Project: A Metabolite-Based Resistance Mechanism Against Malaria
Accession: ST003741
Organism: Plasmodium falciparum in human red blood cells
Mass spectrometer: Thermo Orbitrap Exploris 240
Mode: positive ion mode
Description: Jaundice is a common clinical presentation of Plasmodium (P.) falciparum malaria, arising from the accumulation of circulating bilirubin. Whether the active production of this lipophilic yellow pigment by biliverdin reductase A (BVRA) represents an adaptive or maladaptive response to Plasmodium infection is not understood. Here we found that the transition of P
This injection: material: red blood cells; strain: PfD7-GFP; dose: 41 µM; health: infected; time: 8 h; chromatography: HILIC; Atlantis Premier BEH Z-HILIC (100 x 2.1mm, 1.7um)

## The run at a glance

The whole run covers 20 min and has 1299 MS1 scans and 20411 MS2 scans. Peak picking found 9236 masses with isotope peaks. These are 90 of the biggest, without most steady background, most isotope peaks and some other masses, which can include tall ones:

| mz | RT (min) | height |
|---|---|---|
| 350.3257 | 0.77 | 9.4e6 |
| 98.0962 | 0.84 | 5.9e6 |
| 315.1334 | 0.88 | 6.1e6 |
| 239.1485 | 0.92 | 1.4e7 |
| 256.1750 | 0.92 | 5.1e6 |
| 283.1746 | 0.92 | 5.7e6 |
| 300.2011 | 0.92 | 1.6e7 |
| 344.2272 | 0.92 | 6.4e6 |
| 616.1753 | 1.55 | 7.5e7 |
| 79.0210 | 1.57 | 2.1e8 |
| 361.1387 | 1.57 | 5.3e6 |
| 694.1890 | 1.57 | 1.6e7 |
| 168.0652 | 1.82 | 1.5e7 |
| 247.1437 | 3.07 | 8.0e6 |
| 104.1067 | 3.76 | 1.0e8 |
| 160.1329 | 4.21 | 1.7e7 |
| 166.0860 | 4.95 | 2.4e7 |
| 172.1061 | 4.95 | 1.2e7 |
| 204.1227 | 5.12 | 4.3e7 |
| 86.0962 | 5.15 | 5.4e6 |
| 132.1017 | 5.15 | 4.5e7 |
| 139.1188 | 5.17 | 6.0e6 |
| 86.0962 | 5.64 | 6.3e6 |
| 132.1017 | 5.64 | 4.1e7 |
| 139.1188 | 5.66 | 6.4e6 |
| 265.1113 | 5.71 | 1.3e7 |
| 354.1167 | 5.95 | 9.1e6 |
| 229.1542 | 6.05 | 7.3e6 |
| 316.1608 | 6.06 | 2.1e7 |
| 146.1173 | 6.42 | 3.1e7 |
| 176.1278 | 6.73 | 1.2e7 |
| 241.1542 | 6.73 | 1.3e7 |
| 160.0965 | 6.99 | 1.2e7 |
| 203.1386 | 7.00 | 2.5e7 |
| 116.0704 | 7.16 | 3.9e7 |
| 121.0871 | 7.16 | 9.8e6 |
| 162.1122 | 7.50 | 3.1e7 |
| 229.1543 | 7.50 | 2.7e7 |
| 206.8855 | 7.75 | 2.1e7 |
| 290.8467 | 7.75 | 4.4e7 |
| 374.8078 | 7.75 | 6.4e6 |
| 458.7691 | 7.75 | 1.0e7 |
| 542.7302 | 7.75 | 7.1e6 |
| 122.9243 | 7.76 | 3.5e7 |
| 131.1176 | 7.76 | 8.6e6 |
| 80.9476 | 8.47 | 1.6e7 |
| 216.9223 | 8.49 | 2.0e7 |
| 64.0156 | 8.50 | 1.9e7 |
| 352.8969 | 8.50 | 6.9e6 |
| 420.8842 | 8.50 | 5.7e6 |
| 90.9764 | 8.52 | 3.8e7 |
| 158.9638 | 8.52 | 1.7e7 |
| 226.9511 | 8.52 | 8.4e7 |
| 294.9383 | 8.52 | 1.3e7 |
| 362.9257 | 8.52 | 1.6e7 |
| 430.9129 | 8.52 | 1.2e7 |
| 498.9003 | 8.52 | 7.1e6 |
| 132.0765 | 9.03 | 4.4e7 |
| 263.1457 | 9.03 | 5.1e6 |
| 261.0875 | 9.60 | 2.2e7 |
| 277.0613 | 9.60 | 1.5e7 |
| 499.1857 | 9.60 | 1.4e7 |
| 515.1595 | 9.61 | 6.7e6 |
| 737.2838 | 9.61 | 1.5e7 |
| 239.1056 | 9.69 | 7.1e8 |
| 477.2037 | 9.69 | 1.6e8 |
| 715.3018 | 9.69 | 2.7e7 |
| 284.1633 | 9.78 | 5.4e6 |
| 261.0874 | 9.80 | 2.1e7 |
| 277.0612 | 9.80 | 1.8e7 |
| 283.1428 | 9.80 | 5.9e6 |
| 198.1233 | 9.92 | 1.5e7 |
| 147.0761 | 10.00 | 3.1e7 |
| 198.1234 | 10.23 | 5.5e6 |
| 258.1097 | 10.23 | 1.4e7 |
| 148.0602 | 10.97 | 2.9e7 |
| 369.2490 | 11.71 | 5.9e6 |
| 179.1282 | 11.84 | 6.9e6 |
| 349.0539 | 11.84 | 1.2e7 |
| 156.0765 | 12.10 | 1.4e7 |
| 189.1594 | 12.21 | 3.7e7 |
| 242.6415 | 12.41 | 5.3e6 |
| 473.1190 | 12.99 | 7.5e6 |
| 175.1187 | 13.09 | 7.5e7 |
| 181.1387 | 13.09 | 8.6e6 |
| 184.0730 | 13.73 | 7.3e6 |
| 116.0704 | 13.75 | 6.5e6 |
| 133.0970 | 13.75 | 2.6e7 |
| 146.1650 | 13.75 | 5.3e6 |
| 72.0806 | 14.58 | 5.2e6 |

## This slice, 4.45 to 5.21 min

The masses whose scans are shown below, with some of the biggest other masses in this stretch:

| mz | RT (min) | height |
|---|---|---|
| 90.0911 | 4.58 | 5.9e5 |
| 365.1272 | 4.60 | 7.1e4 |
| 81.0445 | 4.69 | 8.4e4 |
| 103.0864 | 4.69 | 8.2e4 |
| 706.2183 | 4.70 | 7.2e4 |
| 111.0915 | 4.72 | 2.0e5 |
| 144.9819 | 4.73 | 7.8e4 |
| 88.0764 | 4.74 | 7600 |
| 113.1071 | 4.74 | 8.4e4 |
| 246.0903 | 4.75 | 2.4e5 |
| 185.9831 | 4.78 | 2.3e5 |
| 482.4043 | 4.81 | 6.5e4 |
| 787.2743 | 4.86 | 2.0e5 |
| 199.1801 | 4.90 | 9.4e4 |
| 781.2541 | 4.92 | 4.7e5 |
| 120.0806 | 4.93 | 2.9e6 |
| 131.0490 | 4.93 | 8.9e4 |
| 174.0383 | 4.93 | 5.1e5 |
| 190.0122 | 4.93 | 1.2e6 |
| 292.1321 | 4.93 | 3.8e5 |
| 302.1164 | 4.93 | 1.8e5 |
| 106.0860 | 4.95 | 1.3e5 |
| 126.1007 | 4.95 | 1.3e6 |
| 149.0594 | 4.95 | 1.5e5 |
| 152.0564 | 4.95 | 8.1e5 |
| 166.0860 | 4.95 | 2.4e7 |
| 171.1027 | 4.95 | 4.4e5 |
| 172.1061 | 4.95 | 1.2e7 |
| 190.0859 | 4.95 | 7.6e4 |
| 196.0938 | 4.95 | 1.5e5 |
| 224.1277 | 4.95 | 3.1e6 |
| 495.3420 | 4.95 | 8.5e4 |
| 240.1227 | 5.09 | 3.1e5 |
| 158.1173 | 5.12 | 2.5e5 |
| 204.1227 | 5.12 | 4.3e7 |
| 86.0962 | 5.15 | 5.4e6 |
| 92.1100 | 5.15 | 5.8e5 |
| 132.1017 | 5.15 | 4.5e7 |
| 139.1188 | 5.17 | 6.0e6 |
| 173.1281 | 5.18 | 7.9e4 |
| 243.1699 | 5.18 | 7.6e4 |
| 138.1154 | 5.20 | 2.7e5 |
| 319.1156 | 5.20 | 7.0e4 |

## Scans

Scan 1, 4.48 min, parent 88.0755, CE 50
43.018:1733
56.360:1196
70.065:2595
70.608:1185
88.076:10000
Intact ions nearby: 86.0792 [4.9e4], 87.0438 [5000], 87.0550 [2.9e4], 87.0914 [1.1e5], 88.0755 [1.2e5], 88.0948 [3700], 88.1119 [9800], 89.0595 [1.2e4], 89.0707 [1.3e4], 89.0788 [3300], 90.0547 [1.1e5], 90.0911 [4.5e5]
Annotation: C4H10NO+; most likely C4H9NO as [M+H]+. No structure assigned. Estimated probability 0.88.
Structure candidates for C4H9NO [M+H]+, most likely first: Dimethylacetamide, CC(=O)N(C)C, p=0.12; 3-aminobutan-2-one, CC(=O)C(C)N, p=0.07; pyrrolidin-3-ol, OC1CCNC1, p=0.04; 2-(1-Aziridinyl)ethanol, OCCN1CC1, p=0.03; other, p=0.74
Fragment ions: 88.076 = precursor; 70.065 = C4H8N+; 43.018 = C2H3O+

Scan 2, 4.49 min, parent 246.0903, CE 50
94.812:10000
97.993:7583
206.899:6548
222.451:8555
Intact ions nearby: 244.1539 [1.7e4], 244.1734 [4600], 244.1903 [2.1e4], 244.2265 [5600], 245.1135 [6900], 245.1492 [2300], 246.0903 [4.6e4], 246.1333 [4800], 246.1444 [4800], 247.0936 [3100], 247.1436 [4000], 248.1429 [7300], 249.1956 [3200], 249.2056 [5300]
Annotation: Ion formula probably C9H16N3O3S+. A better scan would help confirm this. Some main peaks are unassigned, so the spectrum may be mixed.

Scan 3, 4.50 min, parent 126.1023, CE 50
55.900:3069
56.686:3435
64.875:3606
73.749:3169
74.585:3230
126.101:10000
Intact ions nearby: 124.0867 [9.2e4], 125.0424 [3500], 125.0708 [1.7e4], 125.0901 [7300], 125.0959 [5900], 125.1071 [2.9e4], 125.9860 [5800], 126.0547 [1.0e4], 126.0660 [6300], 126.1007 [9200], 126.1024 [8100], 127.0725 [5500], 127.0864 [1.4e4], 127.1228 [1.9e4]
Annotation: Ion formula probably C6H12N3+. Another ion of the same compound would help confirm this. Some main peaks are unassigned, so the spectrum may be mixed. The spectrum may be mixed.

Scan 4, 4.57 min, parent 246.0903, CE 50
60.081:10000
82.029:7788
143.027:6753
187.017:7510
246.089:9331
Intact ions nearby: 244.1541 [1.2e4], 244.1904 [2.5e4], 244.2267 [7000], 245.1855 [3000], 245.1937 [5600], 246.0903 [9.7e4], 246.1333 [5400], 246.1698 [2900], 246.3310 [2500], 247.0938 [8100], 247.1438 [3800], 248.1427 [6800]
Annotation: Ion formula C9H16N3O3S+; adduct and structure open. Estimated probability 0.99.
Structure candidates for C9H15N3O3S [M+H]+, most likely first: C[N+](C)(C)C(C(=O)[O-])C(O)c1c[nH]c(=S)[nH]1, p=0.12; other, p=0.88
Fragment ions: 246.089 = precursor; 187.017 = C6H7N2O3S+; 143.027 = C5H7N2OS+; 82.029 = C4H4NO+; 60.081 = C3H10N+

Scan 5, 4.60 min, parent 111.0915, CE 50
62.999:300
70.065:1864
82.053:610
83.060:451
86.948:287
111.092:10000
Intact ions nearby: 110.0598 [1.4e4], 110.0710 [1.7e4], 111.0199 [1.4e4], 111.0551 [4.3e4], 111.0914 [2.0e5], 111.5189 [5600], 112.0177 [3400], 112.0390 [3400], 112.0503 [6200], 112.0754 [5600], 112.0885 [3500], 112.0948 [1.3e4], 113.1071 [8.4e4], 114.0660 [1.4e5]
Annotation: Ion formula C6H11N2+; adduct and structure open. Estimated probability 1.00.
Fragment ions: 111.092 = precursor; 83.060 = C4H7N2+; 70.065 = C4H8N+

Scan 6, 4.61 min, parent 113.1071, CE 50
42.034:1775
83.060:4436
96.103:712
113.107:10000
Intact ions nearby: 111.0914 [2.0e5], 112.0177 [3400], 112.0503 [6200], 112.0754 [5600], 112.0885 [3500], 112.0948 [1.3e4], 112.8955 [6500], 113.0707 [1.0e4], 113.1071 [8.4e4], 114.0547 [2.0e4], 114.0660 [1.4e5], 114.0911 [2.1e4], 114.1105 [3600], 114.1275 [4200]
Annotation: Ion formula C6H13N2+; adduct and structure open. Estimated probability 1.00.
Fragment ions: 113.107 = precursor; 83.060 = C4H7N2+; 42.034 = C2H4N+

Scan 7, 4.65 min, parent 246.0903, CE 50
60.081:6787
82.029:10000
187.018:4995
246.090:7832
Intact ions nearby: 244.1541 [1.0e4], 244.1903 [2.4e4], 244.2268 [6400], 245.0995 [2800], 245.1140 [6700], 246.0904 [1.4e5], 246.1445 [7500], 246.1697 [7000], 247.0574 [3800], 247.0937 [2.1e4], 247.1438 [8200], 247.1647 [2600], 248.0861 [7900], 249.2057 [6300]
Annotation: Ion formula probably C9H16N3O3S+. Estimated probability 0.86.
Fragment ions: 246.090 = precursor; 187.018 = C6H7N2O3S+; 82.029 = C4H4NO+; 60.081 = C3H10N+

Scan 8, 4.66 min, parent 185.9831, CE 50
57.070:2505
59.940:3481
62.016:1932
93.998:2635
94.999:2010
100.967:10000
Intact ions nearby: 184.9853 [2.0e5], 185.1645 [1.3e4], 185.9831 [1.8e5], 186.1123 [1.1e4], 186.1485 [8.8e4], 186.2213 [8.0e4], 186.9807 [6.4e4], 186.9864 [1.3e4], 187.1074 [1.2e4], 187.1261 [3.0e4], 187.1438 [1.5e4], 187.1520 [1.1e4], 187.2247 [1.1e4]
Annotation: Likely inorganic or metal-containing ion. A better scan would help confirm this. Estimated probability 0.78. The spectrum may be mixed.

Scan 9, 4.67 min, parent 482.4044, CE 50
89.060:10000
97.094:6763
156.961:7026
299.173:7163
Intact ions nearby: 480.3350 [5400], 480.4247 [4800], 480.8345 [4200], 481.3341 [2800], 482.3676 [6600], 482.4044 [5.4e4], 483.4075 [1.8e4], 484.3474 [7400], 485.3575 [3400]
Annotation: Ion formula C25H56NO7+; adduct and structure open. A better scan would help confirm this. Some main peaks are unassigned, so the spectrum may be mixed.

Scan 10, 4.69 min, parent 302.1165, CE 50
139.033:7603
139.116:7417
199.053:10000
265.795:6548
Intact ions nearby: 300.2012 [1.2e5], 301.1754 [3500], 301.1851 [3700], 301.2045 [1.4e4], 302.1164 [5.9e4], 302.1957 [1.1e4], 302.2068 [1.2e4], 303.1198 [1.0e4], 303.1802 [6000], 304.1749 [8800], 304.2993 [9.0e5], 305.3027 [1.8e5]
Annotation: C12H20N3O4S+; most likely C12H19N3O4S as [M+H]+. No structure assigned. A better scan would help confirm this. Estimated probability 0.70.
Structure candidates for C12H19N3O4S [M+H]+, most likely first: COC(=O)CSc1ncc(CC(C(=O)[O-])[N+](C)(C)C)[nH]1 (in silico), p=0.14; other, p=0.86
Fragment ions: 199.053 = C8H11N2O2S+; 139.033 = C6H7N2S+

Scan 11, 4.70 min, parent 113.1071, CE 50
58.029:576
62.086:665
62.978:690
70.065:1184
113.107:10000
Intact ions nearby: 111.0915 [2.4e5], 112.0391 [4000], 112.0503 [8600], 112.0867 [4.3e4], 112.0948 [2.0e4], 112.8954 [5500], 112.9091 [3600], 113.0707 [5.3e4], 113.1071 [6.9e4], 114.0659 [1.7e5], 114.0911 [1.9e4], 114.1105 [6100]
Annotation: C6H13N2+; most likely C6H12N2 as [M+H]+. No structure assigned.

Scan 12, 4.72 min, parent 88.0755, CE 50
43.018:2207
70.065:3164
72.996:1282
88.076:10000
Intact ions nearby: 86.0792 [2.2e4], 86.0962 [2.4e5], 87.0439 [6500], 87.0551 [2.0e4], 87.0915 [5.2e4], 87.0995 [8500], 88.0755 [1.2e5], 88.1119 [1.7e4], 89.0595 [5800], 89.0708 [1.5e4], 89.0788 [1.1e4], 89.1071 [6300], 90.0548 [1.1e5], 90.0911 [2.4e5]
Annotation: C4H10NO+; most likely C4H9NO as [M+H]+. No structure assigned. Estimated probability 0.83.
Structure candidates for C4H9NO [M+H]+, most likely first: 2-(1-Aziridinyl)ethanol, OCCN1CC1, p=0.32; 3-aminobut-3-en-2-ol, C=C(N)C(C)O, p=0.05; (1-methylaziridin-2-yl)methanol, CN1CC1CO, p=0.04; other, p=0.59
Fragment ions: 88.076 = precursor; 70.065 = C4H8N+; 43.018 = C2H3O+

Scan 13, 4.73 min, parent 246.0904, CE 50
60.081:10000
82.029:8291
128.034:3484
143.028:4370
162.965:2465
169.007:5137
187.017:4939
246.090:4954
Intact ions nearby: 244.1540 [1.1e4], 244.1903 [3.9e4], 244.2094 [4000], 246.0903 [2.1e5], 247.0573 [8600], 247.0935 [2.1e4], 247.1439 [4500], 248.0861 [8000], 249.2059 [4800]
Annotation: Ion formula C9H16N3O3S+; adduct and structure open. Estimated probability 0.99.
Structure candidates for C9H15N3O3S [M+H]+, most likely first: C[N+](C)(C)C(CC1NC(=S)NC1=O)C(=O)[O-] (in silico), p=0.08; C[N+](C)(C)C(C(=O)[O-])C(O)c1c[nH]c(=S)[nH]1, p=0.06; other, p=0.86
Fragment ions: 246.090 = precursor; 187.017 = C6H7N2O3S+; 169.007 = C6H5N2O2S+; 143.028 = C5H7N2OS+; 128.034 = C5H6NO3+; 82.029 = C4H4NO+; 60.081 = C3H10N+

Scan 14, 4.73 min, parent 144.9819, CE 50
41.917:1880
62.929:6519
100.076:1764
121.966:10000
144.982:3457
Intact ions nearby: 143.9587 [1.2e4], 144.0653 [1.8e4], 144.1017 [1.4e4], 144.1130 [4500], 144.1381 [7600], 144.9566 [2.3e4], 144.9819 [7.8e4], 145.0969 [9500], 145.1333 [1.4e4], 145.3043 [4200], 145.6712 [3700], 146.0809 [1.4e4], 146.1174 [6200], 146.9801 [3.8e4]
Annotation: Likely inorganic or metal-containing ion. Estimated probability 0.65.

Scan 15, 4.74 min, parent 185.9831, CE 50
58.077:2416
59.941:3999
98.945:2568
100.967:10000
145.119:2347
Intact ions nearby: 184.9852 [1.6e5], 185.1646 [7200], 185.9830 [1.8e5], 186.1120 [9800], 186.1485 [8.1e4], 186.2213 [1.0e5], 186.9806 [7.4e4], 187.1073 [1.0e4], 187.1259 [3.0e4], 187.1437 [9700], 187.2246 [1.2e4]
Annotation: Likely inorganic or metal-containing ion. Estimated probability 0.65. The spectrum may be mixed.

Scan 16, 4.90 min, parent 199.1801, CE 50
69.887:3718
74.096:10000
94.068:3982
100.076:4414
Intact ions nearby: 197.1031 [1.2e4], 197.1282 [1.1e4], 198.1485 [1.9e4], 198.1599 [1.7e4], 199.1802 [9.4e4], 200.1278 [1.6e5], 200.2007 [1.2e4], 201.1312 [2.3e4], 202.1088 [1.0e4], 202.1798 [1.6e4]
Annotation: C11H23N2O+; most likely C11H22N2O as [M+H]+. No structure assigned. Estimated probability 0.90. Likely class: Organic carbonic acids and derivatives.
Structure candidates for C11H22N2O [M+H]+, most likely first: 3-cyclohexyl-1,1-diethylurea, CCN(CC)C(=O)NC1CCCCC1, p=0.37; other, p=0.63
Fragment ions: 100.076 = C5H10NO+; 74.096 = C4H12N+

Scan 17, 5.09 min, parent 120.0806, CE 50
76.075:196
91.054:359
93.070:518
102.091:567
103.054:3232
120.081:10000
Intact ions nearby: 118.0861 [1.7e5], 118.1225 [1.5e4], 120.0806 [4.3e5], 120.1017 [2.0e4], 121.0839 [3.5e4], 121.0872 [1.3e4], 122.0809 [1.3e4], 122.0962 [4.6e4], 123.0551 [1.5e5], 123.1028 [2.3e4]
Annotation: Ion formula C8H10N+; adduct and structure open. Possibly formed in the source. Estimated probability 0.99.
Fragment ions: 120.081 = precursor; 103.054 = C8H7+; 93.070 = C7H9+; 91.054 = C7H7+

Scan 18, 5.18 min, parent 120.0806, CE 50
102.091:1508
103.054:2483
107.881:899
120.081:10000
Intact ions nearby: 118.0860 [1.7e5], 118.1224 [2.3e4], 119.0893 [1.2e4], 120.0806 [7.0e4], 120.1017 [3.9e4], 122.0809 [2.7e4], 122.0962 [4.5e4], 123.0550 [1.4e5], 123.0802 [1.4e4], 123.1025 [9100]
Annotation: Ion formula C8H10N+; adduct and structure open. Possibly formed in the source. Estimated probability 1.00.
Fragment ions: 120.081 = precursor; 103.054 = C8H7+

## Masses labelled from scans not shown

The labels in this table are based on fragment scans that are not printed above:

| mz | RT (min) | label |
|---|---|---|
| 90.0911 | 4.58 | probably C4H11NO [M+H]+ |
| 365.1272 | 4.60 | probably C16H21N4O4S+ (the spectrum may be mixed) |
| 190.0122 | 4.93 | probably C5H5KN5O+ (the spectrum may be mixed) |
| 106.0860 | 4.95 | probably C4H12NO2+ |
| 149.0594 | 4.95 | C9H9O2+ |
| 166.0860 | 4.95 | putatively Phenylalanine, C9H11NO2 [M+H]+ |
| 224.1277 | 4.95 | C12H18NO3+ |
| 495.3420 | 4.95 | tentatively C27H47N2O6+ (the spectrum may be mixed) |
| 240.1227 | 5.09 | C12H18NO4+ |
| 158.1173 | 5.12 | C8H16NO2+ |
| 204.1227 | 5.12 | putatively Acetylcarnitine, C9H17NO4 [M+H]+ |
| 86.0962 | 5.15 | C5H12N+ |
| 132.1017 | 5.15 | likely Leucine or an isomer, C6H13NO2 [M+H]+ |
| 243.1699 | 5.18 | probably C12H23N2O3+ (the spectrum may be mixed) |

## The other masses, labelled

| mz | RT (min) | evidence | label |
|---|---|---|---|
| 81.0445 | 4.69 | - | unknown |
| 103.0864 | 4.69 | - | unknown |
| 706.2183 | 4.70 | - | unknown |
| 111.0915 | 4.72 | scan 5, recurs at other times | C6H11N2+ (perhaps background, or a peak's tail) |
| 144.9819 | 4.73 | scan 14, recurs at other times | probably an inorganic or metal-containing ion (perhaps background, or a peak's tail) |
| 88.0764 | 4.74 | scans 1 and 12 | probably C4H9NO [M+H]+ |
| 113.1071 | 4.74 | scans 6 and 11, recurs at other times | probably C6H12N2 [M+H]+ (perhaps background, or a peak's tail) |
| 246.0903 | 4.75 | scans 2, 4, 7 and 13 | tentatively C9H16N3O3S+ (the spectrum may be mixed) |
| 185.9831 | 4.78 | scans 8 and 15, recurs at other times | probably an inorganic or metal-containing ion (perhaps background, or a peak's tail) |
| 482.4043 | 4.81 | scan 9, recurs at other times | probably C25H56NO7+ (the spectrum may be mixed) (perhaps background, or a peak's tail) |
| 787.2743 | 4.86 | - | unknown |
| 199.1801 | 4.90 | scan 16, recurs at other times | probably C11H22N2O [M+H]+ (perhaps background, or a peak's tail) |
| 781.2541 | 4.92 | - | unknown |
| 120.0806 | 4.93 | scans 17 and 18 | C8H10N+ |
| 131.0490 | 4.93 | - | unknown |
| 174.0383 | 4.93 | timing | probably [M+Na]+ of the molecule that gives 190.0122 (C5H5N5O) |
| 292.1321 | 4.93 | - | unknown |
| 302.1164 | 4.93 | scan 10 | probably C12H19N3O4S [M+H]+ |
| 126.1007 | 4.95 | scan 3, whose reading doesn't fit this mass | unknown |
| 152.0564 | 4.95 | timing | probably [M+H]+ of the molecule that gives 190.0122 (C5H5N5O) |
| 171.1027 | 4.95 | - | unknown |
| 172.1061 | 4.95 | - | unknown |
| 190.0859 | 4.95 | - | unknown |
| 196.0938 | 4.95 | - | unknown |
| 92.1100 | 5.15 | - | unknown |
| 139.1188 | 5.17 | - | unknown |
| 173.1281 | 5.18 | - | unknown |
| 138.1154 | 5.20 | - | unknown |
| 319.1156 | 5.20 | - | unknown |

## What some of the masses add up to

- At 4.93 min, 3 masses probably come from one molecule, C5H5N5O: 190.0122 [M+K]+, 152.0564 [M+H]+ and 174.0383 [M+Na]+.